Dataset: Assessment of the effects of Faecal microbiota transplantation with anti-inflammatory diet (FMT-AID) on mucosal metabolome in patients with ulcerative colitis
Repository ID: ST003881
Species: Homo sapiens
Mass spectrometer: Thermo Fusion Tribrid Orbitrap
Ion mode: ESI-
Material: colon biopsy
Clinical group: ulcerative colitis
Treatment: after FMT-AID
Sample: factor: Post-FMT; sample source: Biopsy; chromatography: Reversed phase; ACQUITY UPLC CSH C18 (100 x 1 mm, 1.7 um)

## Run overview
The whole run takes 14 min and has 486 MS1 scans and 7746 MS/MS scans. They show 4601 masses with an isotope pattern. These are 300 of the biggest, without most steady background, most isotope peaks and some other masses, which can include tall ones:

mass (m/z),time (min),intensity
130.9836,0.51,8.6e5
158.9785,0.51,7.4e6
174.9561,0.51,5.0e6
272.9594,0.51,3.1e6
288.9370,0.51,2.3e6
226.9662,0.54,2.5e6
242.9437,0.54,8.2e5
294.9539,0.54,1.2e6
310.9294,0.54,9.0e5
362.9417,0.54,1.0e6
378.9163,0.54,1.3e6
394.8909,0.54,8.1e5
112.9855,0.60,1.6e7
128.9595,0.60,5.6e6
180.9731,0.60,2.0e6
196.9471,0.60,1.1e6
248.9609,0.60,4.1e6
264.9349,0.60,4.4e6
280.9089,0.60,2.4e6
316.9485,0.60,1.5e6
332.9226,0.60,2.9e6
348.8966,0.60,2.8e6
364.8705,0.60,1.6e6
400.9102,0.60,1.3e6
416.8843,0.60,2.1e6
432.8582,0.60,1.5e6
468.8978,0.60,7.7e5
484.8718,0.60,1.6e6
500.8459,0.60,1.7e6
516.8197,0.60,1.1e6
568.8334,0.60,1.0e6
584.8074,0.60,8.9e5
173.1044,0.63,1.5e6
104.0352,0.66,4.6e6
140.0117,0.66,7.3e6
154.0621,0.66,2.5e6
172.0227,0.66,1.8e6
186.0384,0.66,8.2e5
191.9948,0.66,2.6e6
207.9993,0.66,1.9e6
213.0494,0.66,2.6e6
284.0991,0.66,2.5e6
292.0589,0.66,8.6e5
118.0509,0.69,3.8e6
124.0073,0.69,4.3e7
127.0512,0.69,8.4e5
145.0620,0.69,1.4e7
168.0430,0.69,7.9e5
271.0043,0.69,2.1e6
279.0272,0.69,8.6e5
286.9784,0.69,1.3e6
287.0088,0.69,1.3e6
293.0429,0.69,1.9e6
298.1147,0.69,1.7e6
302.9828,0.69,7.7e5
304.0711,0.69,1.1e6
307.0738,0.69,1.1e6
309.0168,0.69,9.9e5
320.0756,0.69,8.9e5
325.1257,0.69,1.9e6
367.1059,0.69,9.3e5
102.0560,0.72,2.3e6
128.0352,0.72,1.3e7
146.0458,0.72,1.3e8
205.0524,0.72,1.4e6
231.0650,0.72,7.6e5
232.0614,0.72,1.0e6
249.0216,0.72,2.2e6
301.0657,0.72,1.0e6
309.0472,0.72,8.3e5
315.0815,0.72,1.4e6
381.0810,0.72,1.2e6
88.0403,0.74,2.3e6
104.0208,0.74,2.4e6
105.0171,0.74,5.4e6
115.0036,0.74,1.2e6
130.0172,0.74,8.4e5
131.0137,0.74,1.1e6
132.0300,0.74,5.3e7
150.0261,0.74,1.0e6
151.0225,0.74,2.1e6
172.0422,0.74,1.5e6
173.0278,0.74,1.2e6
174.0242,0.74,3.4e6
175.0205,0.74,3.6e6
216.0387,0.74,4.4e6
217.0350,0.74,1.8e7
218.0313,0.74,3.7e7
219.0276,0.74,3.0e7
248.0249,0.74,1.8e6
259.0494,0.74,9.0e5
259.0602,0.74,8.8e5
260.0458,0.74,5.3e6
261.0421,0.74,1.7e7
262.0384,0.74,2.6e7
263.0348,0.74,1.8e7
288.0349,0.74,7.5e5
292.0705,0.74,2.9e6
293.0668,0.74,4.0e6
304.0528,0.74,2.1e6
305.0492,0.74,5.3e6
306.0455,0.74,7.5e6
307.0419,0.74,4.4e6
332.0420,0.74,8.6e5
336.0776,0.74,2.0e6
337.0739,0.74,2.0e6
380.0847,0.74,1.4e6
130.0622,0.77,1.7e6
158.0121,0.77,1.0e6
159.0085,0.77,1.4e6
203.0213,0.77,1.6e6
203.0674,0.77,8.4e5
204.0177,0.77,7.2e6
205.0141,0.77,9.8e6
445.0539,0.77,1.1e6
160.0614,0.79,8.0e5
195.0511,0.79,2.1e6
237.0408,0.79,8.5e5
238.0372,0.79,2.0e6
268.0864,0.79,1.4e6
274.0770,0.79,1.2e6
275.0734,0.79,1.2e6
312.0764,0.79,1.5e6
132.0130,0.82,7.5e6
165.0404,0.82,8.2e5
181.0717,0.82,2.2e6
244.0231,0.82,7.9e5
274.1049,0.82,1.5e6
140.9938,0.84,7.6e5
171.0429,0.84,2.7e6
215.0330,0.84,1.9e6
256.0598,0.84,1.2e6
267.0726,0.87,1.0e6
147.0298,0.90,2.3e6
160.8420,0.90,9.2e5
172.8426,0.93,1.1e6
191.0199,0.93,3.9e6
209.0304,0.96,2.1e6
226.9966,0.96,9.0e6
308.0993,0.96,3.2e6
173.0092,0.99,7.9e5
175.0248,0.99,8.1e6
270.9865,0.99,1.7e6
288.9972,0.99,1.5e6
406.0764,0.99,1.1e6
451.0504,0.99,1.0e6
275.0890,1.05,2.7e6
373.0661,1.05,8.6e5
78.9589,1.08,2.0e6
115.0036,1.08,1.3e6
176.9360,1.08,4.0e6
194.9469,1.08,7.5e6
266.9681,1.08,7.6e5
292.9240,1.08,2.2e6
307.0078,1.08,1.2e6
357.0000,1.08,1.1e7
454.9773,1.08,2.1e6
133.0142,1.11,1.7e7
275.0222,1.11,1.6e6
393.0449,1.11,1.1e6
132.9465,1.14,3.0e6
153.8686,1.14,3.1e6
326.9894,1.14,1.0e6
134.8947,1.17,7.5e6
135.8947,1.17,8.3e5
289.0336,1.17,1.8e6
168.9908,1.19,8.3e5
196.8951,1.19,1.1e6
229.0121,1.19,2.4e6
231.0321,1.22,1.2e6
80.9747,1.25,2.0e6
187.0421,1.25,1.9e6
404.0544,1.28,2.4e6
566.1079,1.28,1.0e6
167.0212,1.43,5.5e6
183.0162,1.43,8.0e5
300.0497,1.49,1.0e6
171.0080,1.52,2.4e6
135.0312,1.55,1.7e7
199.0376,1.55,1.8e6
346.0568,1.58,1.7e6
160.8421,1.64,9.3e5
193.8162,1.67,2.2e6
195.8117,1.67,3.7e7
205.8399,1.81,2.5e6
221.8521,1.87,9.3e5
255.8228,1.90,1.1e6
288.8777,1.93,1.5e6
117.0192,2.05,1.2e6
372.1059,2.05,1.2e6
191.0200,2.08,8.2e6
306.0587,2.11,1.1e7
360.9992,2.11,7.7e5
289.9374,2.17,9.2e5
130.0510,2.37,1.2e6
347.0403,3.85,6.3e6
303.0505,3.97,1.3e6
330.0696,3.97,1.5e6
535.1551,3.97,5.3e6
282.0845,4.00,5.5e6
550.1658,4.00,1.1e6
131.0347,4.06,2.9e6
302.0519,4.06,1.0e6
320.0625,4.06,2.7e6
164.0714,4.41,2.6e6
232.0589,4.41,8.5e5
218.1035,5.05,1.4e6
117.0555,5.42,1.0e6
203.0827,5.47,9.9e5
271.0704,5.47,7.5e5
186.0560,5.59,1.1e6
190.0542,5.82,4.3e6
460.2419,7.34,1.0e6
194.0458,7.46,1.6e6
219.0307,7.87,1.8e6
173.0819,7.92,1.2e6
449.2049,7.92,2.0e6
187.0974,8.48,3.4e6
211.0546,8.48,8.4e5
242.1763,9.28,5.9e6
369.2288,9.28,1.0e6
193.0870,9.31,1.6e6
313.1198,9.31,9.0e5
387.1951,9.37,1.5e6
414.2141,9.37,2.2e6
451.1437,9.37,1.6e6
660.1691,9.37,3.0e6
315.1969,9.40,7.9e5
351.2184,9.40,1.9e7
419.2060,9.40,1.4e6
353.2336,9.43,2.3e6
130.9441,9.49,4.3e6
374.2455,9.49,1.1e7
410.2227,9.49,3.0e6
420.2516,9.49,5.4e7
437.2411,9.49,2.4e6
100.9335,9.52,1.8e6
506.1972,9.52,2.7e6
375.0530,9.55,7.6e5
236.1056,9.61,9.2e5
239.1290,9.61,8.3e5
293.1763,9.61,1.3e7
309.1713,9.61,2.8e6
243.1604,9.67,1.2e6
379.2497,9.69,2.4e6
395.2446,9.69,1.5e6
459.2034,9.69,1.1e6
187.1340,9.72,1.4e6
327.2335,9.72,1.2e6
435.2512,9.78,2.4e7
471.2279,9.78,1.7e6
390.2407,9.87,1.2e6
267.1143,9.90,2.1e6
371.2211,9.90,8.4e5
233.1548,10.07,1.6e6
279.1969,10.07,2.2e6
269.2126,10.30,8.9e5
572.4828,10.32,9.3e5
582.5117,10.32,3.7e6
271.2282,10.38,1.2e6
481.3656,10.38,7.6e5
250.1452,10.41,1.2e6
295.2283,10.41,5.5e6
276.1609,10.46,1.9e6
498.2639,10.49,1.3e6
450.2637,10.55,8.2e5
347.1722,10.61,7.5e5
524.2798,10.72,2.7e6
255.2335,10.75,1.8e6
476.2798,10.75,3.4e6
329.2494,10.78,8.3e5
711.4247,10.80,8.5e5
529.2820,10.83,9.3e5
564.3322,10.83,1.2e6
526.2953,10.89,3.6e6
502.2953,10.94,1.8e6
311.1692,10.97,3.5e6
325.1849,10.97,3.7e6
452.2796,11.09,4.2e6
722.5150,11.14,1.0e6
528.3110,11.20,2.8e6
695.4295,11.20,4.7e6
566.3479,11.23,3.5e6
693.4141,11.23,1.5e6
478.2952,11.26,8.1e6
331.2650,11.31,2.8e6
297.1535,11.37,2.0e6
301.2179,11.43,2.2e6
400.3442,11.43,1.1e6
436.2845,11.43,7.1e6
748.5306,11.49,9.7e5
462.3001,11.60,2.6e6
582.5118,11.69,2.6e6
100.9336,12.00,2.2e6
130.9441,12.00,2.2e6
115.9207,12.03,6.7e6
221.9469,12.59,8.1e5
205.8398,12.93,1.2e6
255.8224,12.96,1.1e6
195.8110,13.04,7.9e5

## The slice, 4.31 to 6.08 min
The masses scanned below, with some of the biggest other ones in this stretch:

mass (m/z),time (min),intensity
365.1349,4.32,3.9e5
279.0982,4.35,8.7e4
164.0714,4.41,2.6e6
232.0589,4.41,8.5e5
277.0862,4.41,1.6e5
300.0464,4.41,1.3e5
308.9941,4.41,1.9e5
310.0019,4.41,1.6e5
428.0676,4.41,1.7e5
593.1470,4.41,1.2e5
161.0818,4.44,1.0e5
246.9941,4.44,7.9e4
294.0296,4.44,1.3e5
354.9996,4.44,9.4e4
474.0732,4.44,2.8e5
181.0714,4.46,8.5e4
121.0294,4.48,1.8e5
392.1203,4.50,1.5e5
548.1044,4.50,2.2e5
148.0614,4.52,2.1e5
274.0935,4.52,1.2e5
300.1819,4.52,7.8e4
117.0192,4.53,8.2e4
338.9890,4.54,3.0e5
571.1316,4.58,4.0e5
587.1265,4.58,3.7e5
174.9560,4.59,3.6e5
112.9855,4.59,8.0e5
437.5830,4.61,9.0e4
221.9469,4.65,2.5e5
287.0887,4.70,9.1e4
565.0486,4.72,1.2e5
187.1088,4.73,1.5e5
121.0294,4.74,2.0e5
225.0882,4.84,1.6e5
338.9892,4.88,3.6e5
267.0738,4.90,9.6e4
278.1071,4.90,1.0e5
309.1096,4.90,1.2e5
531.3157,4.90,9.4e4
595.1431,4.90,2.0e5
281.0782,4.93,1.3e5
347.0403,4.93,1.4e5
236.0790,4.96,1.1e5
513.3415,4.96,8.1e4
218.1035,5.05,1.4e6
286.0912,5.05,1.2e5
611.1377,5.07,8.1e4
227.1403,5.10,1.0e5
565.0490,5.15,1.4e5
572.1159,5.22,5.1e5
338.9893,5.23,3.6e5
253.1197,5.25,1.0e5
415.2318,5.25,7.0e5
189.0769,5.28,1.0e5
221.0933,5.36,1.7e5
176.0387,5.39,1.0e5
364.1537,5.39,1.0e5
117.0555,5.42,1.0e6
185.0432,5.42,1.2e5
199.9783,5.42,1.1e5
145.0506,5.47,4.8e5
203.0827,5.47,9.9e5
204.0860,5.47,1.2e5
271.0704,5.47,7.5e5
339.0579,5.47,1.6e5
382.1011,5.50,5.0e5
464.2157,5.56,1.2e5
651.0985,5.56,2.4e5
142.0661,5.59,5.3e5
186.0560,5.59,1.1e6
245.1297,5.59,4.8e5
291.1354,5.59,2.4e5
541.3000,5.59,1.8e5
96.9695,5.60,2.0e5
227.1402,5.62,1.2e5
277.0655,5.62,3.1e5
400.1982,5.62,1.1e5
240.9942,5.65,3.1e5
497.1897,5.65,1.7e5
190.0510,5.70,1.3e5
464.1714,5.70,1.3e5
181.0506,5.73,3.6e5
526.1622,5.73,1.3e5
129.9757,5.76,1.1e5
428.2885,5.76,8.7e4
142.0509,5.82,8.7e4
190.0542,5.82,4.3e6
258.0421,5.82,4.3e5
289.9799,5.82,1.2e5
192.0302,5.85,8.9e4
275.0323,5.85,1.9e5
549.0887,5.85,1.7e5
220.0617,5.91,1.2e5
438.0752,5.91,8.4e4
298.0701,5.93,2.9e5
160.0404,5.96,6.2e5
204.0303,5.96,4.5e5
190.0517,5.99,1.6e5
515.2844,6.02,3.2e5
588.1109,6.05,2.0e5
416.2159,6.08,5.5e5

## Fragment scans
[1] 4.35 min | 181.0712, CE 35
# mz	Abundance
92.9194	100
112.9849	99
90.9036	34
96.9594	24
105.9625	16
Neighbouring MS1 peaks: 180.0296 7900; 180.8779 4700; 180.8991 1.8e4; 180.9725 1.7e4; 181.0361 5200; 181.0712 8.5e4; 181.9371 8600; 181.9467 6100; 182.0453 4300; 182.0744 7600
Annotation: Ion formula probably C6H13O6-. A better scan would help confirm this. Much of the strong signal is not assigned to this ion.

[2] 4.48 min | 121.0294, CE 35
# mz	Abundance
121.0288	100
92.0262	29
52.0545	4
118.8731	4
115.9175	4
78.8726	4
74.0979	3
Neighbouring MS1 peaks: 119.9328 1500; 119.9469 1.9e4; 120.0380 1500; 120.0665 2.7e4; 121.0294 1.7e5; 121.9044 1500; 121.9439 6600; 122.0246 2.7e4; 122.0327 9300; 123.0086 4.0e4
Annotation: Ion formula probably C7H5O2-. (p = 0.62).
Peaks: m/z 92.0262 C6H4O-•; m/z 121.0288 precursor

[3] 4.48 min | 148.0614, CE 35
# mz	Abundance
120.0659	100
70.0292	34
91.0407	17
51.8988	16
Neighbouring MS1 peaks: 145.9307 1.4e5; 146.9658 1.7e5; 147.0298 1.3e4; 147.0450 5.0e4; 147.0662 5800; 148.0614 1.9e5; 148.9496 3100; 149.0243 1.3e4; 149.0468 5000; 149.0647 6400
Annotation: Ion formula probably C5H10NO4-. (p = 0.59).
Peaks: m/z 70.0292 C3H4NO- (loss of C2H6O3); m/z 120.0659 C4H10NO3- (loss of CO)

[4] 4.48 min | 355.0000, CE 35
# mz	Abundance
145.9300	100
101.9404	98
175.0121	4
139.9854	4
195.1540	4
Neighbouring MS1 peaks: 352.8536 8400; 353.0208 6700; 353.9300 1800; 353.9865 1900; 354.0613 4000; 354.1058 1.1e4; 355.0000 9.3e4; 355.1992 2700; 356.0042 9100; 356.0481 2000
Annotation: Likely inorganic or metal-containing ion. (p = 0.65)

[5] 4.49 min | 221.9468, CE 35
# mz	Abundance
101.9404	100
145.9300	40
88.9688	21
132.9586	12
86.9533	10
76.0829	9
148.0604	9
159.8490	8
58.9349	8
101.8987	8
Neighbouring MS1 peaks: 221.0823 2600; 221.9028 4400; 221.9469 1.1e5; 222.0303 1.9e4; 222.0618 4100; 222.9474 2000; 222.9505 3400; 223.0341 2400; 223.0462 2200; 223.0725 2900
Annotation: Likely inorganic or metal-containing ion. (p = 0.80)

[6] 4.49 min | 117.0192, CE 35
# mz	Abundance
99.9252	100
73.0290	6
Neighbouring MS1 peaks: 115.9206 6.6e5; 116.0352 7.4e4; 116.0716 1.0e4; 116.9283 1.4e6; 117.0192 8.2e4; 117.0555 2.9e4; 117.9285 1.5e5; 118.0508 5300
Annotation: Composition C4H5O4-; not identified further. Much of the strong signal is not assigned to this ion. The spectrum may be mixed.

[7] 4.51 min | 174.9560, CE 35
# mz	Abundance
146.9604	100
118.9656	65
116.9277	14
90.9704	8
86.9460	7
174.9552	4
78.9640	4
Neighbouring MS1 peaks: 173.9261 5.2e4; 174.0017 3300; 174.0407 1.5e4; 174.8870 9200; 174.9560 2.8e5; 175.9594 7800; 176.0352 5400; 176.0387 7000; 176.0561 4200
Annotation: Probably not a sample metabolite as such: calcium adduct ion, CaC3H3O6-. (p = 0.89)

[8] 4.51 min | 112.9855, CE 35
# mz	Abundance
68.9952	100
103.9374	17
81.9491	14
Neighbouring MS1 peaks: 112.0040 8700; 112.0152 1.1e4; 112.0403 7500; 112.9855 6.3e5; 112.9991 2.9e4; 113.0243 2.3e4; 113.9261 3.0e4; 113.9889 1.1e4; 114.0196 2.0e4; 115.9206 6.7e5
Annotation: [M-H]- of C2HF3O2; best candidate, uncertain: Trifluoroacetic acid, O=C(O)C(F)(F)F. (p = 0.60).
Candidates for C2HF3O2 [M-H]-, with the chance of each: Trifluoroacetic acid, O=C(O)C(F)(F)F, p=60%; none of these, p=40%
Peaks: m/z 68.9952 CF3- (loss of CO2)

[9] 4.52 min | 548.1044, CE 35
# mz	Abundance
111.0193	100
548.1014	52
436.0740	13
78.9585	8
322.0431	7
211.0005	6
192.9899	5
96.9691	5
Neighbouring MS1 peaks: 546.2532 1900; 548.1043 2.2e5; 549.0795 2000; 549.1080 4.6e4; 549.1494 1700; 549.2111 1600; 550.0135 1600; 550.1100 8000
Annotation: Tentatively Nc1ccn(C2OC(COP(=O)(O)OC3C(CO)OC(n4ccc(=O)[nH]c4=O)C3O)C(O)C2O)c(=O)n1 or a related isomer (C18H24N5O13P, [M-H]-). (p = 0.53). Class: Pyrimidine nucleotides.
Candidates for C18H24N5O13P [M-H]-, with the chance of each: Nc1ccn(C2OC(COP(=O)(O)OC3C(CO)OC(n4ccc(=O)[nH]c4=O)C3O)C(O)C2O)c(=O)n1, p=34%; Nc1ccn(C2OC(CO)C(OP(=O)(O)OCC3OC(n4ccc(=O)[nH]c4=O)C(O)C3O)C2O)c(=O)n1, p=34%; Nc1ccn(C2OC(COP(=O)(O)OC3C(O)C(CO)OC3n3ccc(=O)[nH]c3=O)C(O)C2O)c(=O)n1, p=3%; none of these, p=29%
Peaks: m/z 78.9585 O3P-; m/z 96.9691 H2O4P-; m/z 111.0193 C4H3N2O2-; m/z 192.9899 C5H6O6P-; m/z 211.0005 C5H8O7P-; m/z 322.0431 C9H13N3O8P-; m/z 548.1014 precursor

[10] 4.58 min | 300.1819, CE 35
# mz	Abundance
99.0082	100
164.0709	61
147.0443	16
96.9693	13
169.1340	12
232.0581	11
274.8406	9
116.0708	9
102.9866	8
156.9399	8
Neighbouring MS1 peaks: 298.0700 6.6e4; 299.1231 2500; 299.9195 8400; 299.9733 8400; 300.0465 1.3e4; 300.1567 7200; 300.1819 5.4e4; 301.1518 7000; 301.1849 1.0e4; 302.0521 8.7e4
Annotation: Ion formula probably C15H26NO5-. (p = 0.80).
Peaks: m/z 99.0082 C4H3O3-; m/z 116.0708 C5H10NO2- (loss of C10H16O3); m/z 147.0443 C9H7O2-; m/z 164.0709 C9H10NO2-

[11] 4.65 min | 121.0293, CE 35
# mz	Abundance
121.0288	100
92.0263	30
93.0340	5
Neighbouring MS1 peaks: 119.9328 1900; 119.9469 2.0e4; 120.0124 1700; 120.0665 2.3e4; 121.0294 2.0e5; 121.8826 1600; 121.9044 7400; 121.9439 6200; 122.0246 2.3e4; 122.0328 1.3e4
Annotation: Likely formula C7H6O2 ([M-H]-, ion C7H5O2-). (p = 1.00). Class: Organooxygen compounds.
Candidates for C7H6O2 [M-H]-, with the chance of each: 4-hydroxybenzaldehyde, O=Cc1ccc(O)cc1, p=49%; 3-Hydroxybenzaldehyde, O=Cc1cccc(O)c1, p=15%; 5-(hydroxymethylidene)cyclopenta-1,3-diene-1-carbaldehyde, O=CC1=CC=CC1=CO, p=3%; none of these, p=33%
Peaks: m/z 92.0263 C6H4O-•; m/z 93.0340 C6H5O- (loss of CO); m/z 121.0288 precursor

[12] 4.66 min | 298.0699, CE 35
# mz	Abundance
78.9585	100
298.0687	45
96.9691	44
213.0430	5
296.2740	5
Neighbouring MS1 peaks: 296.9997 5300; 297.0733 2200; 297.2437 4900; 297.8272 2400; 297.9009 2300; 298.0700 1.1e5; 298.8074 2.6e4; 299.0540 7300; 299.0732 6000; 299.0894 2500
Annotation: Likely formula C9H18NO8P ([M-H]-, ion C9H17NO8P-). (p = 0.91).
Peaks: m/z 78.9585 O3P-; m/z 96.9691 H2O4P-; m/z 298.0687 precursor

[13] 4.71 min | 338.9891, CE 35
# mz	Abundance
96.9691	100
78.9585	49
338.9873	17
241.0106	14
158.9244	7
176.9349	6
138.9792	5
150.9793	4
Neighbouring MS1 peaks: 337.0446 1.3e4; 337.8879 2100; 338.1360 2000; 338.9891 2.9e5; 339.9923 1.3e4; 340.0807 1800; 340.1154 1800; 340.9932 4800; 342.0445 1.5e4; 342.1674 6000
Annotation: Likely formula C6H14O12P2 ([M-H]-, ion C6H13O12P2-). (p = 0.99). Class: Organooxygen compounds.
Peaks: m/z 78.9585 O3P-; m/z 96.9691 H2O4P-; m/z 138.9792 C2H4O5P-; m/z 150.9793 C3H4O5P- (loss of C3H9O7P); m/z 241.0106 C6H10O8P- (loss of H3PO4); m/z 338.9873 precursor

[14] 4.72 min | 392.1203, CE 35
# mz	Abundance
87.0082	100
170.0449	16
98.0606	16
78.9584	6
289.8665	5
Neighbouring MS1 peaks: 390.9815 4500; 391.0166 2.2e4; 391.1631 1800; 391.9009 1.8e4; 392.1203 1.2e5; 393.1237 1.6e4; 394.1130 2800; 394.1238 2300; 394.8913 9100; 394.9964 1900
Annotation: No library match. No confident formula.

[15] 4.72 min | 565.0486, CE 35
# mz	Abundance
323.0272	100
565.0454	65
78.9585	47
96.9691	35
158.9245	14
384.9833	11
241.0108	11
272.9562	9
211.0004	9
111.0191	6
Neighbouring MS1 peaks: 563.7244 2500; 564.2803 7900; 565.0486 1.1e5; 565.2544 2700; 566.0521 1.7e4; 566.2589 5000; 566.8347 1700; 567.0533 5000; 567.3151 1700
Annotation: [M-H]-, C15H24N2O17P2, O(CC1OC(n2ccc(O)nc2=O)C(O)C1O)P(=O)(O)OP(=O)(O)OC1OC(CO)C(O)C(O)C1O, Uridine diphosphate glucose [level 2] No standard was run, so an isomer is possible. (Nucleosides, nucleotides, and analogues / Pyrimidine nucleotides).
Peaks: m/z 78.9585 O3P-; m/z 96.9691 H2O4P-; m/z 111.0191 C4H3N2O2-; m/z 211.0004 C5H8O7P-; m/z 241.0108 C6H10O8P-; m/z 323.0272 C9H12N2O9P-; m/z 384.9833 C9H11N2O11P2- (loss of C6H12O6); m/z 565.0454 precursor

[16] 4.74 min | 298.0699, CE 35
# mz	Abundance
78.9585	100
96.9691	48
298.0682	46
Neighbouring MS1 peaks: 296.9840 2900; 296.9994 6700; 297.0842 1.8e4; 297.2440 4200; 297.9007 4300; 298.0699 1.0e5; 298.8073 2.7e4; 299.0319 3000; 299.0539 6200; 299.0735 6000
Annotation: Likely formula C9H18NO8P ([M-H]-, ion C9H17NO8P-). (p = 0.95).
Candidates for C9H18NO8P [M-H]-, with the chance of each: Phosphopantothenic acid, CC(C)(COP(=O)(O)O)C(O)C(=O)NCCC(=O)O, p=42%; CC(=O)NC1C(O)CC(COP(=O)(O)O)C(O)C1O, p=6%; none of these, p=52%
Peaks: m/z 78.9585 O3P-; m/z 96.9691 H2O4P-; m/z 298.0682 precursor

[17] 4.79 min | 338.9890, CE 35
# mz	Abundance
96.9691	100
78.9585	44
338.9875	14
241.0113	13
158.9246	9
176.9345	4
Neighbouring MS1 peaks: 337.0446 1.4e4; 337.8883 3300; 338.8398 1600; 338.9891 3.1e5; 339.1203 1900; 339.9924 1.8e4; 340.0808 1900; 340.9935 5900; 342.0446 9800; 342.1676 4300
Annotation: Likely formula C6H14O12P2 ([M-H]-, ion C6H13O12P2-). (p = 0.99). Class: Organooxygen compounds.
Peaks: m/z 78.9585 O3P-; m/z 96.9691 H2O4P-; m/z 241.0113 C6H10O8P- (loss of H3PO4); m/z 338.9875 precursor

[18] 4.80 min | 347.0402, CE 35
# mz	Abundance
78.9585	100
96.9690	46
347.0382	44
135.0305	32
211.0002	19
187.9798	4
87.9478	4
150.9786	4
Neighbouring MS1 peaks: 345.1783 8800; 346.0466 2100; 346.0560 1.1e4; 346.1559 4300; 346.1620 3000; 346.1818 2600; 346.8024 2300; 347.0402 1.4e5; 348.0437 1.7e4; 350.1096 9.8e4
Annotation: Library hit: Inosine-5'-monophosphate; C10H13N4O8P; [M-H]-; O=c1[nH]cnc2c1ncn2C1OC(COP(=O)(O)O)C(O)C1O. Compound class: Nucleosides, nucleotides, and analogues > Purine nucleotides.
Peaks: m/z 78.9585 O3P- metaphosphate; m/z 96.9690 H2O4P- dihydrogen phosphate; m/z 135.0305 C5H3N4O- (*n1cnc2c(=O)[nH]cnc21); m/z 150.9786 C3H4O5P- (loss of C7H8N4O3); m/z 211.0002 C5H8O7P- (*C1OC(COP(=O)(O)O)C(O)C1O); m/z 347.0382 precursor

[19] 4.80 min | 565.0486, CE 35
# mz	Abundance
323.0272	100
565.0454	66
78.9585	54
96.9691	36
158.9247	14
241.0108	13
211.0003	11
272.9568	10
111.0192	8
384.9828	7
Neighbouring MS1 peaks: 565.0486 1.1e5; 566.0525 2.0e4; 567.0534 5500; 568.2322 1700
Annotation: Neutral formula C15H24N2O17P2 ([M-H]-); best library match Uridine diphosphate glucose, SMILES O=c1nc(O)ccn1C1OC(COP(=O)(O)OP(=O)(O)OC2OC(CO)C(O)C(O)C2O)C(O)C1O. Regioisomers cannot be ruled out by MS2.
Peaks: m/z 78.9585 O3P-; m/z 96.9691 H2O4P-; m/z 111.0192 C4H3N2O2-; m/z 211.0003 C5H8O7P-; m/z 241.0108 C6H10O8P-; m/z 323.0272 C9H12N2O9P-; m/z 384.9828 C9H11N2O11P2- (loss of C6H12O6); m/z 565.0454 precursor

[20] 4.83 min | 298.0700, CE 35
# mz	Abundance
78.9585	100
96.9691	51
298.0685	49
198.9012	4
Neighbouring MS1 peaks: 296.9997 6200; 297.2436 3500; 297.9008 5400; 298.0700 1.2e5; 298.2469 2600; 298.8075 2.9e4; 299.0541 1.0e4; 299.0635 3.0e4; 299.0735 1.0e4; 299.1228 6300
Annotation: Likely formula C9H18NO8P ([M-H]-, ion C9H17NO8P-). (p = 0.99).
Candidates for C9H18NO8P [M-H]-, with the chance of each: O=C(O)C1CCCN1CC(O)C(O)COP(=O)(O)O, p=38%; Phosphopantothenic acid, CC(C)(COP(=O)(O)O)C(O)C(=O)NCCC(=O)O, p=22%; none of these, p=40%
Peaks: m/z 78.9585 O3P-; m/z 96.9691 H2O4P-; m/z 298.0685 precursor

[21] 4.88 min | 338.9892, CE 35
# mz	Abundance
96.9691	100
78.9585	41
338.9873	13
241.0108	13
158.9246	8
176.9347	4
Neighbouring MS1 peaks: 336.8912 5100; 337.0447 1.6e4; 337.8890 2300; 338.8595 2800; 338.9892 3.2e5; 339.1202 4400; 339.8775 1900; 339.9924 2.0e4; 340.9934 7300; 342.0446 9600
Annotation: Likely formula C6H14O12P2 ([M-H]-, ion C6H13O12P2-). (p = 0.99). Class: Organooxygen compounds.
Peaks: m/z 78.9585 O3P-; m/z 96.9691 H2O4P-; m/z 241.0108 C6H10O8P- (loss of H3PO4); m/z 338.9873 precursor

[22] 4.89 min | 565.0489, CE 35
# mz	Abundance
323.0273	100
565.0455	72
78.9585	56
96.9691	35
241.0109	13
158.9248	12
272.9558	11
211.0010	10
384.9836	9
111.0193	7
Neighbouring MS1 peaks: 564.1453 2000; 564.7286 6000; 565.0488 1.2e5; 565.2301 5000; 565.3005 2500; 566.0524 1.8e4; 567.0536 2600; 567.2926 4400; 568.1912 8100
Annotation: [M-H]-, C15H24N2O17P2, O=c1nc(O)ccn1C1OC(COP(=O)(O)OP(=O)(O)OC2OC(CO)C(O)C(O)C2O)C(O)C1O, Uridine diphosphate glucose [level 2] Regioisomers cannot be ruled out by MS2.
Peaks: m/z 78.9585 O3P-; m/z 96.9691 H2O4P-; m/z 111.0193 C4H3N2O2-; m/z 211.0010 C5H8O7P-; m/z 241.0109 C6H10O8P-; m/z 272.9558 C5H7O9P2-; m/z 384.9836 C9H11N2O11P2- (loss of C6H12O6); m/z 565.0455 precursor

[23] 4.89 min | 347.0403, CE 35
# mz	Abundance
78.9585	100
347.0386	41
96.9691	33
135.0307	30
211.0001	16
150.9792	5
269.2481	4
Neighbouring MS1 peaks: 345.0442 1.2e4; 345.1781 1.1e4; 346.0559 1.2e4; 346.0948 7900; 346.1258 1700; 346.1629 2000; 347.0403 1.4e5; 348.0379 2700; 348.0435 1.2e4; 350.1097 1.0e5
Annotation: [M-H]- of Inosine-5'-monophosphate (C10H13N4O8P); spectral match. O=c1[nH]cnc2c1ncn2C1OC(COP(=O)(O)O)C(O)C1O.
Peaks: m/z 78.9585 O3P- metaphosphate; m/z 96.9691 H2O4P- dihydrogen phosphate; m/z 135.0307 C5H3N4O- (*n1cnc2c(=O)[nH]cnc21); m/z 150.9792 C3H4O5P- (loss of C7H8N4O3); m/z 211.0001 C5H8O7P- (*C1OC(COP(=O)(O)O)C(O)C1O); m/z 347.0386 precursor

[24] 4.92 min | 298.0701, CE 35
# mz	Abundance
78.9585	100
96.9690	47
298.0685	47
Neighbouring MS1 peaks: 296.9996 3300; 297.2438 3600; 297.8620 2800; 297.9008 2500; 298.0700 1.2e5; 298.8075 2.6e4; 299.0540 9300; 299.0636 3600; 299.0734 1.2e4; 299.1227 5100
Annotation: Likely formula C9H18NO8P ([M-H]-, ion C9H17NO8P-). (p = 0.99).
Candidates for C9H18NO8P [M-H]-, with the chance of each: O=C(O)C1CCCN1CC(O)C(O)COP(=O)(O)O, p=27%; Phosphopantothenic acid, CC(C)(COP(=O)(O)O)C(O)C(=O)NCCC(=O)O, p=20%; none of these, p=53%
Peaks: m/z 78.9585 O3P-; m/z 96.9690 H2O4P-; m/z 298.0685 precursor

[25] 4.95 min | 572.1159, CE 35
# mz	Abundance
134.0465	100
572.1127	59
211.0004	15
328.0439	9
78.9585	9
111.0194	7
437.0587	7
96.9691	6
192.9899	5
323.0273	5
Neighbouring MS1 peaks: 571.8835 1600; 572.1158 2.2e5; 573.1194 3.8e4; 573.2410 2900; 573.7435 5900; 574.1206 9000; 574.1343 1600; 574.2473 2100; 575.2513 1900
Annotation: Likely formula C19H24N7O12P ([M-H]-, ion C19H23N7O12P-). (p = 0.99).
Candidates for C19H24N7O12P [M-H]-, with the chance of each: Nc1ncnc2c1ncn2C1OC(CO)C(OP(=O)(O)OCC2OC(n3ccc(=O)[nH]c3=O)C(O)C2O)C1O, p=48%; Uridylyladenosine, Nc1ncnc2c1ncn2C1OC(COP(=O)(O)OC2C(CO)OC(n3ccc(=O)[nH]c3=O)C2O)C(O)C1O, p=15%; Nc1ncnc2c1ncn2C1OC(CO)C(O)C1OP(=O)(O)OCC1OC(n2ccc(=O)[nH]c2=O)C(O)C1O, p=7%; Nc1ncnc2c1ncn2C1OC(COP(=O)(O)OC2C(O)C(CO)OC2n2ccc(O)nc2=O)C(O)C1O, p=5%; none of these, p=25%
Peaks: m/z 78.9585 O3P-; m/z 96.9691 H2O4P-; m/z 111.0194 C4H3N2O2-; m/z 134.0465 C5H4N5-; m/z 192.9899 C5H6O6P-; m/z 211.0004 C5H8O7P-; m/z 572.1127 precursor

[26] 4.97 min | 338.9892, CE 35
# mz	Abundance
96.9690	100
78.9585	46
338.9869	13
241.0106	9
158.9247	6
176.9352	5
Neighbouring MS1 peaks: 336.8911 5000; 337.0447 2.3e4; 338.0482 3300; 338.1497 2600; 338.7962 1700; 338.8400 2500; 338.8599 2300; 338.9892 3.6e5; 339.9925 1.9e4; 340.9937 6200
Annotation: Likely formula C6H14O12P2 ([M-H]-, ion C6H13O12P2-). (p = 0.99). Class: Organooxygen compounds.
Peaks: m/z 78.9585 O3P-; m/z 96.9690 H2O4P-; m/z 241.0106 C6H10O8P- (loss of H3PO4); m/z 338.9869 precursor

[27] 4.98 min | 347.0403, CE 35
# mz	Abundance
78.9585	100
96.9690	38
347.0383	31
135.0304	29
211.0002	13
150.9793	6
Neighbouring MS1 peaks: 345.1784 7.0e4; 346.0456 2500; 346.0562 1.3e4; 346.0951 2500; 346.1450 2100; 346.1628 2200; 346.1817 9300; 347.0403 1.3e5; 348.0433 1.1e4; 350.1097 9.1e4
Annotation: C10H13N4O8P, seen as [M-H]-. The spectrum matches Inosine-5'-monophosphate, O=c1[nH]cnc2c1ncn2C1OC(COP(=O)(O)O)C(O)C1O (MSI level 2).
Peaks: m/z 78.9585 O3P- metaphosphate; m/z 96.9690 H2O4P- dihydrogen phosphate; m/z 135.0304 C5H3N4O- (*n1cnc2c(=O)[nH]cnc21); m/z 150.9793 C3H4O5P- (loss of C7H8N4O3); m/z 211.0002 C5H8O7P- (*C1OC(COP(=O)(O)O)C(O)C1O); m/z 347.0383 precursor

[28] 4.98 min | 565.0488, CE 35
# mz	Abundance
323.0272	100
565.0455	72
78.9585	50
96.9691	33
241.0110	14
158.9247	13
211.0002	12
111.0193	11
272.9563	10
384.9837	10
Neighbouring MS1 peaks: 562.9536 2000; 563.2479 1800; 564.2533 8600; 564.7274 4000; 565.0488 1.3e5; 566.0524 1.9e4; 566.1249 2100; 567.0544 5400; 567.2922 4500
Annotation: [M-H]- of Uridine diphosphate glucose (C15H24N2O17P2); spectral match. O=c1nc(O)ccn1C1OC(COP(=O)(O)OP(=O)(O)OC2OC(CO)C(O)C(O)C2O)C(O)C1O Isomers are not excluded. (Nucleosides, nucleotides, and analogues / Pyrimidine nucleotides).
Peaks: m/z 78.9585 O3P-; m/z 96.9691 H2O4P-; m/z 111.0193 C4H3N2O2-; m/z 211.0002 C5H8O7P-; m/z 241.0110 C6H10O8P-; m/z 323.0272 C9H12N2O9P-; m/z 384.9837 C9H11N2O11P2- (loss of C6H12O6); m/z 565.0455 precursor

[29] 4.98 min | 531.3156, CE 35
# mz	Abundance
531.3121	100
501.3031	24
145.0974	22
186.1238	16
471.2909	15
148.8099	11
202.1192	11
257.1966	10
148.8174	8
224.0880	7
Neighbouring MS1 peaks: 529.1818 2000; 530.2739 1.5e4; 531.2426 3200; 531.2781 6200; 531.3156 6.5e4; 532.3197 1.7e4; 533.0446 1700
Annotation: Composition C23H43N6O8-; not identified further. A better scan would help confirm this. (p = 0.98).
Peaks: m/z 145.0974 C6H13N2O2-; m/z 186.1238 C8H16N3O2-; m/z 202.1192 C8H16N3O3-; m/z 224.0880 C6H14N3O6-; m/z 257.1966 C12H25N4O2-; m/z 471.2909 C21H39N6O6- (loss of C2H4O2); m/z 501.3031 C22H41N6O7- (loss of CH2O); m/z 531.3121 precursor

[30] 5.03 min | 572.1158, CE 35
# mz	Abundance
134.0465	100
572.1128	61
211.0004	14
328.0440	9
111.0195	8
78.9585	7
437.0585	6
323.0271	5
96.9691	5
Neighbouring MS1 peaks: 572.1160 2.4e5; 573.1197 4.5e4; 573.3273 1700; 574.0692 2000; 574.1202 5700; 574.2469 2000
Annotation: Likely formula C19H24N7O12P ([M-H]-, ion C19H23N7O12P-). (p = 0.99).
Candidates for C19H24N7O12P [M-H]-, with the chance of each: Nc1ncnc2c1ncn2C1OC(CO)C(OP(=O)(O)OCC2OC(n3ccc(=O)[nH]c3=O)C(O)C2O)C1O, p=48%; Uridylyladenosine, Nc1ncnc2c1ncn2C1OC(COP(=O)(O)OC2C(CO)OC(n3ccc(=O)[nH]c3=O)C2O)C(O)C1O, p=15%; Nc1ncnc2c1ncn2C1OC(CO)C(O)C1OP(=O)(O)OCC1OC(n2ccc(=O)[nH]c2=O)C(O)C1O, p=7%; Nc1ncnc2c1ncn2C1OC(COP(=O)(O)OC2C(O)C(CO)OC2n2ccc(O)nc2=O)C(O)C1O, p=5%; none of these, p=25%
Peaks: m/z 78.9585 O3P-; m/z 96.9691 H2O4P-; m/z 111.0195 C4H3N2O2-; m/z 134.0465 C5H4N5-; m/z 211.0004 C5H8O7P-; m/z 572.1128 precursor

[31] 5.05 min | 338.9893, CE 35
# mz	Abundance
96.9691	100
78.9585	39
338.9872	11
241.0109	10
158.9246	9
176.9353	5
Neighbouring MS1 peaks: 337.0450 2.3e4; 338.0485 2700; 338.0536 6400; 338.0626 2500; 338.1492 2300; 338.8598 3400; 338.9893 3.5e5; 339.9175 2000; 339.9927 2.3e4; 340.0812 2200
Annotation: Likely formula C6H14O12P2 ([M-H]-, ion C6H13O12P2-). (p = 0.99). Class: Organooxygen compounds.
Peaks: m/z 78.9585 O3P-; m/z 96.9691 H2O4P-; m/z 241.0109 C6H10O8P- (loss of H3PO4); m/z 338.9872 precursor

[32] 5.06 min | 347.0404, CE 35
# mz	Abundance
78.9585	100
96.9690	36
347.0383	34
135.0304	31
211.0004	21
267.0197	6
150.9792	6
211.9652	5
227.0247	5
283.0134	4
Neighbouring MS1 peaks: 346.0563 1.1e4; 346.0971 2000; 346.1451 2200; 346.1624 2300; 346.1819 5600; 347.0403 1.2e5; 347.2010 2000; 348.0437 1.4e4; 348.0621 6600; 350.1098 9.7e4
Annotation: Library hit: Inosine-5'-monophosphate; C10H13N4O8P; [M-H]-; O(CC1OC(n2cnc3c(=O)[nH]cnc32)C(O)C1O)P(=O)(O)O. Belongs to Nucleosides, nucleotides, and analogues > Purine nucleotides.
Peaks: m/z 78.9585 O3P- metaphosphate; m/z 96.9690 H2O4P- dihydrogen phosphate; m/z 135.0304 C5H3N4O- (*n1cnc2c(=O)[nH]cnc21); m/z 150.9792 C3H4O5P- (loss of C7H8N4O3); m/z 211.0004 C5H8O7P- (*C1OC(COP(=O)(O)O)C(O)C1O); m/z 347.0383 precursor

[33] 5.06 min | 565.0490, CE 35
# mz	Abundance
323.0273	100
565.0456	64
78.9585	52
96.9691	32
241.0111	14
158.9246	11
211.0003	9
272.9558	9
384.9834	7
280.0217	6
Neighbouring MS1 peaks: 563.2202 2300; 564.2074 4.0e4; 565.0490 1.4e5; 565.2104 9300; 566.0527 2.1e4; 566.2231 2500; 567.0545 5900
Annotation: Uridine diphosphate glucose, C15H24N2O17P2, [M-H]-, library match (level 2). SMILES O=c1nc(O)ccn1C1OC(COP(=O)(O)OP(=O)(O)OC2OC(CO)C(O)C(O)C2O)C(O)C1O Stereochemistry is not determined.
Peaks: m/z 78.9585 O3P-; m/z 96.9691 H2O4P-; m/z 211.0003 C5H8O7P-; m/z 241.0111 C6H10O8P-; m/z 272.9558 C5H7O9P2-; m/z 280.0217 C8H11NO8P-; m/z 384.9834 C9H11N2O11P2- (loss of C6H12O6); m/z 565.0456 precursor

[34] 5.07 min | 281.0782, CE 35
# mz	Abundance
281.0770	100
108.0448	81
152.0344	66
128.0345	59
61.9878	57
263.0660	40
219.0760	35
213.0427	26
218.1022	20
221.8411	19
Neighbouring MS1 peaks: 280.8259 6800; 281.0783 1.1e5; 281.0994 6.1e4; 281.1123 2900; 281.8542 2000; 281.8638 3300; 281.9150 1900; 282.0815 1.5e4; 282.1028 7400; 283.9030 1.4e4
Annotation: Composition C12H13N2O6-; not identified further. (p = 1.00). Class: Carboxylic acids and derivatives.
Peaks: m/z 108.0448 C6H6NO- (loss of C6H7NO5); m/z 128.0345 C5H6NO3- (loss of C7H7NO3); m/z 152.0344 C7H6NO3- (loss of C5H7NO3); m/z 219.0760 C11H11N2O3- (loss of CH2O3); m/z 263.0660 C12H11N2O5- (loss of H2O); m/z 281.0770 precursor

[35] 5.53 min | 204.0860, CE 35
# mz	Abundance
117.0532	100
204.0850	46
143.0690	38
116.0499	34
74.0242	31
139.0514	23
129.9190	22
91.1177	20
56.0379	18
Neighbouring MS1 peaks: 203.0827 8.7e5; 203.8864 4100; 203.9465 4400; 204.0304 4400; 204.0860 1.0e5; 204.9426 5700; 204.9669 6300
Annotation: Composition C11H11N2O2-; not identified further. The selected precursor is its M+1 isotope peak.

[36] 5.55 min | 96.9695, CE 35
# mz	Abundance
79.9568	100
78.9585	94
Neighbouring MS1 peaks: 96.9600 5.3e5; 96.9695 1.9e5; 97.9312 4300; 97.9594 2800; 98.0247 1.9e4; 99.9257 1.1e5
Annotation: Composition H2O4P-; not identified further. May be an in-source fragment. The spectrum may be mixed.

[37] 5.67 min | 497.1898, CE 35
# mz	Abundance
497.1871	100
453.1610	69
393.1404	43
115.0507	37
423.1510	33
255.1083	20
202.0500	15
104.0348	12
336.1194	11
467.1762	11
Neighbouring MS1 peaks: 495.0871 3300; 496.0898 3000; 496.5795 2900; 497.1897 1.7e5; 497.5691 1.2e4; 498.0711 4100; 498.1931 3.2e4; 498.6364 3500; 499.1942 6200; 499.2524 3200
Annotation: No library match. Formula candidates: C21H29N4O10-, score 0.51. If right, neutral C21H30N4O10, [M-H]-. If C21H29N4O10-: assigned ions: 467.1762 C20H27N4O9-, 453.1610 C19H25N4O9-, 423.1510 C18H23N4O8-, 393.1404 C17H21N4O7-, 336.1194 C15H18N3O6-, 202.0500 C11H8NO3-, 115.0507 C4H7N2O2-, 104.0348 C3H6NO3-. Mass differences fit CH2O to 467.1762.

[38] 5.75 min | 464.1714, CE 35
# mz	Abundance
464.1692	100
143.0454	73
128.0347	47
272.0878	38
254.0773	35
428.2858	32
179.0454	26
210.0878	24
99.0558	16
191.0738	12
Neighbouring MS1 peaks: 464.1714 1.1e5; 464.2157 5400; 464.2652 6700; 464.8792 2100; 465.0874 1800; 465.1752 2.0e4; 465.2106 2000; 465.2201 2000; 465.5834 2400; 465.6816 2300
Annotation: Likely formula C18H31N3O9S ([M-H]-, ion C18H30N3O9S-). (p = 0.90). Class: Carboxylic acids and derivatives.
Peaks: m/z 99.0558 C4H7N2O-; m/z 128.0347 C5H6NO3-; m/z 143.0454 C5H7N2O3-; m/z 179.0454 C8H7N2O3-; m/z 191.0738 C8H15O3S-; m/z 210.0878 C9H12N3O3-; m/z 254.0773 C10H12N3O5-; m/z 272.0878 C10H14N3O6- (loss of C8H16O3S); m/z 464.1692 precursor

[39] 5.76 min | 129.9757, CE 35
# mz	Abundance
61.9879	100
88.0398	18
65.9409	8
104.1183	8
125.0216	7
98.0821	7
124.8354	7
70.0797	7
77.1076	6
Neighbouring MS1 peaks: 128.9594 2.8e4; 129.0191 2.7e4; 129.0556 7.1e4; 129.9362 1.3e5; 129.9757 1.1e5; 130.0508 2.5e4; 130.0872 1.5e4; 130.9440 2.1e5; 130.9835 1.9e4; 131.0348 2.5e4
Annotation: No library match. No confident formula. The spectrum may be mixed.

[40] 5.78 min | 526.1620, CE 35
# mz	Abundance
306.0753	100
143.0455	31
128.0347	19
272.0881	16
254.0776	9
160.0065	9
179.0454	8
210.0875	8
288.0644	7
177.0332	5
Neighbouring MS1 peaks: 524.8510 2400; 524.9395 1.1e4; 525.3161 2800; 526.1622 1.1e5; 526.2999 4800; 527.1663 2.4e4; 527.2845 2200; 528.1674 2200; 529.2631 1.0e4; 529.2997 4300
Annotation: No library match. Formula candidates: C29H24N3O7-, score 0.30.

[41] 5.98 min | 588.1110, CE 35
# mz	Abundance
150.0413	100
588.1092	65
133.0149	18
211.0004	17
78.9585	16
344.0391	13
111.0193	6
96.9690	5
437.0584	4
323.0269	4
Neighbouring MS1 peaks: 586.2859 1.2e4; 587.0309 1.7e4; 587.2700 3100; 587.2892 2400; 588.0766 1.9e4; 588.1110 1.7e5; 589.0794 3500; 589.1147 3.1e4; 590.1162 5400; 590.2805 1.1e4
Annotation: Likely formula C19H24N7O13P ([M-H]-, ion C19H23N7O13P-). (p = 0.79). Class: Purine nucleotides.
Peaks: m/z 78.9585 O3P-; m/z 96.9690 H2O4P-; m/z 111.0193 C4H3N2O2-; m/z 150.0413 C5H4N5O-; m/z 211.0004 C5H8O7P-; m/z 323.0269 C9H12N2O9P-; m/z 588.1092 precursor

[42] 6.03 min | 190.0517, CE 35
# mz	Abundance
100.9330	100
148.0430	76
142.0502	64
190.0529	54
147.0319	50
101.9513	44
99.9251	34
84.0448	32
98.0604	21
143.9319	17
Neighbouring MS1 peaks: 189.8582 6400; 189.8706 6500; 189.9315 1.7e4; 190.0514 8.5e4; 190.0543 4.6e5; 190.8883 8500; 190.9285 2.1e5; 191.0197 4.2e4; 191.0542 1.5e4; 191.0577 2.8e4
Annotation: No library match. No confident formula.

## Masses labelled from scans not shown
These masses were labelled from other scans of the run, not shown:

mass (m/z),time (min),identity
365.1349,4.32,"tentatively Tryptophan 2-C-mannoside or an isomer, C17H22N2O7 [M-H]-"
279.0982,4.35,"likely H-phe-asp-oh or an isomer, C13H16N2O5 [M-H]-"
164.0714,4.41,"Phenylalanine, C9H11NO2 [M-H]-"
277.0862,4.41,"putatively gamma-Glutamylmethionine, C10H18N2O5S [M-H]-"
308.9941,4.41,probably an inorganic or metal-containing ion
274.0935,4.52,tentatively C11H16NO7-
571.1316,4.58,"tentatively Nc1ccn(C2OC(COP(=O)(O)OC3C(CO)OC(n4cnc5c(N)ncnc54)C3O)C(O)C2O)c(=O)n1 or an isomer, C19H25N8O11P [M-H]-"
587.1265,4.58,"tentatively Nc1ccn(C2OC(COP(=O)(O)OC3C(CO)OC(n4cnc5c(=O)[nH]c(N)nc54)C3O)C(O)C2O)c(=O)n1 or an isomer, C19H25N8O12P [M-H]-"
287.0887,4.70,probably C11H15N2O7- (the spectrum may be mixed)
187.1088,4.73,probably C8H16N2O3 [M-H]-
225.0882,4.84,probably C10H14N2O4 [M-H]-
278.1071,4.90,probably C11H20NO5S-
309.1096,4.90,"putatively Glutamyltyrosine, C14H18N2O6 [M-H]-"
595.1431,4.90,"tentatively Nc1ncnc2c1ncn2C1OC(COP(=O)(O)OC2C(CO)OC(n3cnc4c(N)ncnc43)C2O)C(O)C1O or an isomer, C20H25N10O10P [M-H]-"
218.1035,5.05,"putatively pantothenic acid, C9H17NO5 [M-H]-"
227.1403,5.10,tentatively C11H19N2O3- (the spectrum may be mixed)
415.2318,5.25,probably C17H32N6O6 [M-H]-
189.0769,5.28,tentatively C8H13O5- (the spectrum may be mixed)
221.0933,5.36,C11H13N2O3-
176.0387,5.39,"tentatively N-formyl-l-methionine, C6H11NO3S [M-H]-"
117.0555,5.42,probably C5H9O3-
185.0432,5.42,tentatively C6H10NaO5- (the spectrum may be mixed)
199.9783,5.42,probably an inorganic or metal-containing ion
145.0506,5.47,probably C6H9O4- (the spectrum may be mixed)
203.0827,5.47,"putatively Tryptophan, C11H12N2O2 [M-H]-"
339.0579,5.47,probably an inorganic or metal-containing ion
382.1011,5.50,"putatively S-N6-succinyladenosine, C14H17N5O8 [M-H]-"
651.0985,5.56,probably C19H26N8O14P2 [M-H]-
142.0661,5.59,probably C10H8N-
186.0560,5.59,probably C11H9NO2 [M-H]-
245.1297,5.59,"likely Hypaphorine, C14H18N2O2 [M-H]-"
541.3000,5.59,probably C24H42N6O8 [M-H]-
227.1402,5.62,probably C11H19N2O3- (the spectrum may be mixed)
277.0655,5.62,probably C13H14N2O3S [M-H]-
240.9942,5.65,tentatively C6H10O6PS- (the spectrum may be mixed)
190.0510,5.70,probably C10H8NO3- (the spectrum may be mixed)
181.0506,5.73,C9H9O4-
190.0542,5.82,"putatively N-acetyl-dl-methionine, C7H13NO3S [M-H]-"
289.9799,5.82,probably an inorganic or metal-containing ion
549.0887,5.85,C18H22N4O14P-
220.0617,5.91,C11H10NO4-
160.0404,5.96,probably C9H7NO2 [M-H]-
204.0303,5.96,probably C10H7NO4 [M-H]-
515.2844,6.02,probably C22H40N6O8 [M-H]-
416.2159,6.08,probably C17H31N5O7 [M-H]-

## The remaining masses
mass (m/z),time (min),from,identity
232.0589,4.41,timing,probably [M-H+HCOONa]- of the molecule that gives 164.0714 (Phenylalanine)
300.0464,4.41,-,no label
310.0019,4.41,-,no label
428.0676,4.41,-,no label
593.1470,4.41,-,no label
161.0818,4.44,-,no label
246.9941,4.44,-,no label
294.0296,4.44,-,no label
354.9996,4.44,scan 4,probably an inorganic or metal-containing ion
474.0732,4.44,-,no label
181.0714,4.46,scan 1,tentatively C6H13O6- (the spectrum may be mixed)
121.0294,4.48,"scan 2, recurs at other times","tentatively C7H5O2- (perhaps background, or a peak's tail)"
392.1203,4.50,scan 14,no label
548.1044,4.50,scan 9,"tentatively Nc1ccn(C2OC(COP(=O)(O)OC3C(CO)OC(n4ccc(=O)[nH]c4=O)C3O)C(O)C2O)c(=O)n1 or an isomer, C18H24N5O13P [M-H]-"
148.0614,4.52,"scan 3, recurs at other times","tentatively C5H10NO4- (perhaps background, or a peak's tail)"
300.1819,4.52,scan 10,tentatively C15H26NO5-
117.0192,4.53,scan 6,probably C4H5O4- (the spectrum may be mixed)
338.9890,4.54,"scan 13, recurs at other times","probably C6H14O12P2 [M-H]- (perhaps background, or a peak's tail)"
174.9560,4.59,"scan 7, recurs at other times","probably a calcium adduct ion (perhaps background, or a peak's tail)"
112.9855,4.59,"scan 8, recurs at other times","tentatively Trifluoroacetic acid, C2HF3O2 [M-H]-, usually a lab contaminant (perhaps background, or a peak's tail)"
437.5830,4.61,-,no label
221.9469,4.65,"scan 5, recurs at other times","probably an inorganic or metal-containing ion (perhaps background, or a peak's tail)"
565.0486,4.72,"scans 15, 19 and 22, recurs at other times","putatively Uridine diphosphate glucose or an isomer, C15H24N2O17P2 [M-H]- (perhaps background, or a peak's tail)"
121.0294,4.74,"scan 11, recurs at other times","probably C7H6O2 [M-H]- (perhaps background, or a peak's tail)"
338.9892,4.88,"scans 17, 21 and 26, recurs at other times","probably C6H14O12P2 [M-H]- (perhaps background, or a peak's tail)"
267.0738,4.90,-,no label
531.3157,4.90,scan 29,probably C23H43N6O8-
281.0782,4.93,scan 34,C12H13N2O6-
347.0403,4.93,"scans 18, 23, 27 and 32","putatively Inosine-5'-monophosphate, C10H13N4O8P [M-H]-"
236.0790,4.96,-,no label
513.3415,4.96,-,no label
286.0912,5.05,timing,probably [M-H+HCOONa]- of the molecule that gives 218.1035 (putatively pantothenic acid)
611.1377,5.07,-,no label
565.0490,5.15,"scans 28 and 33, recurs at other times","putatively Uridine diphosphate glucose or an isomer, C15H24N2O17P2 [M-H]- (perhaps background, or a peak's tail)"
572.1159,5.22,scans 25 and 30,probably C19H24N7O12P [M-H]-
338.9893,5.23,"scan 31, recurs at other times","probably C6H14O12P2 [M-H]- (perhaps background, or a peak's tail)"
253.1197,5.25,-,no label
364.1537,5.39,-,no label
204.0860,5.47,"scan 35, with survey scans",probably an isotope peak of 203.0827
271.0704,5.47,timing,probably [M-H+HCOONa]- of the molecule that gives 203.0827 (putatively Tryptophan)
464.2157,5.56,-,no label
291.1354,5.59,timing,probably [M+HCOO]- of the molecule that gives 245.1297 (likely Hypaphorine)
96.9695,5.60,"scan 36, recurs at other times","probably H2O4P- (the spectrum may be mixed) (perhaps background, or a peak's tail)"
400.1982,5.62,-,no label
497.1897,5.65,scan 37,no label
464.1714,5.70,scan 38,probably C18H31N3O9S [M-H]-
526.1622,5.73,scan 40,no label
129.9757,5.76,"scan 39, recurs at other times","no label (perhaps background, or a peak's tail)"
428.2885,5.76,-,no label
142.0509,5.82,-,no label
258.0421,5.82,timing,probably [M-H+HCOONa]- of the molecule that gives 190.0542 (putatively N-acetyl-dl-methionine)
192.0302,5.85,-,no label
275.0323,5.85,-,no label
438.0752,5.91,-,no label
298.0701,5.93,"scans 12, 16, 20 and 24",probably C9H18NO8P [M-H]-
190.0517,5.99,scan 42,no label
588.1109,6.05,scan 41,probably C19H24N7O13P [M-H]-

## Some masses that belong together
- At 4.41 min, 2 masses probably come from one molecule, Phenylalanine (C9H11NO2): 164.0714 [M-H]- and 232.0589 [M-H+HCOONa]-.
- At 5.05 min, 2 masses probably come from one molecule, putatively pantothenic acid (C9H17NO5): 218.1035 [M-H]- and 286.0912 [M-H+HCOONa]-.
- At 5.47 min, 2 masses probably come from one molecule, putatively Tryptophan (C11H12N2O2): 203.0827 [M-H]- and 271.0704 [M-H+HCOONa]-.
- At 5.59 min, 2 masses probably come from one molecule, likely Hypaphorine (C14H18N2O2): 245.1297 [M-H]- and 291.1354 [M+HCOO]-.
- At 5.82 min, 2 masses probably come from one molecule, putatively N-acetyl-dl-methionine (C7H13NO3S): 190.0542 [M-H]- and 258.0421 [M-H+HCOONa]-.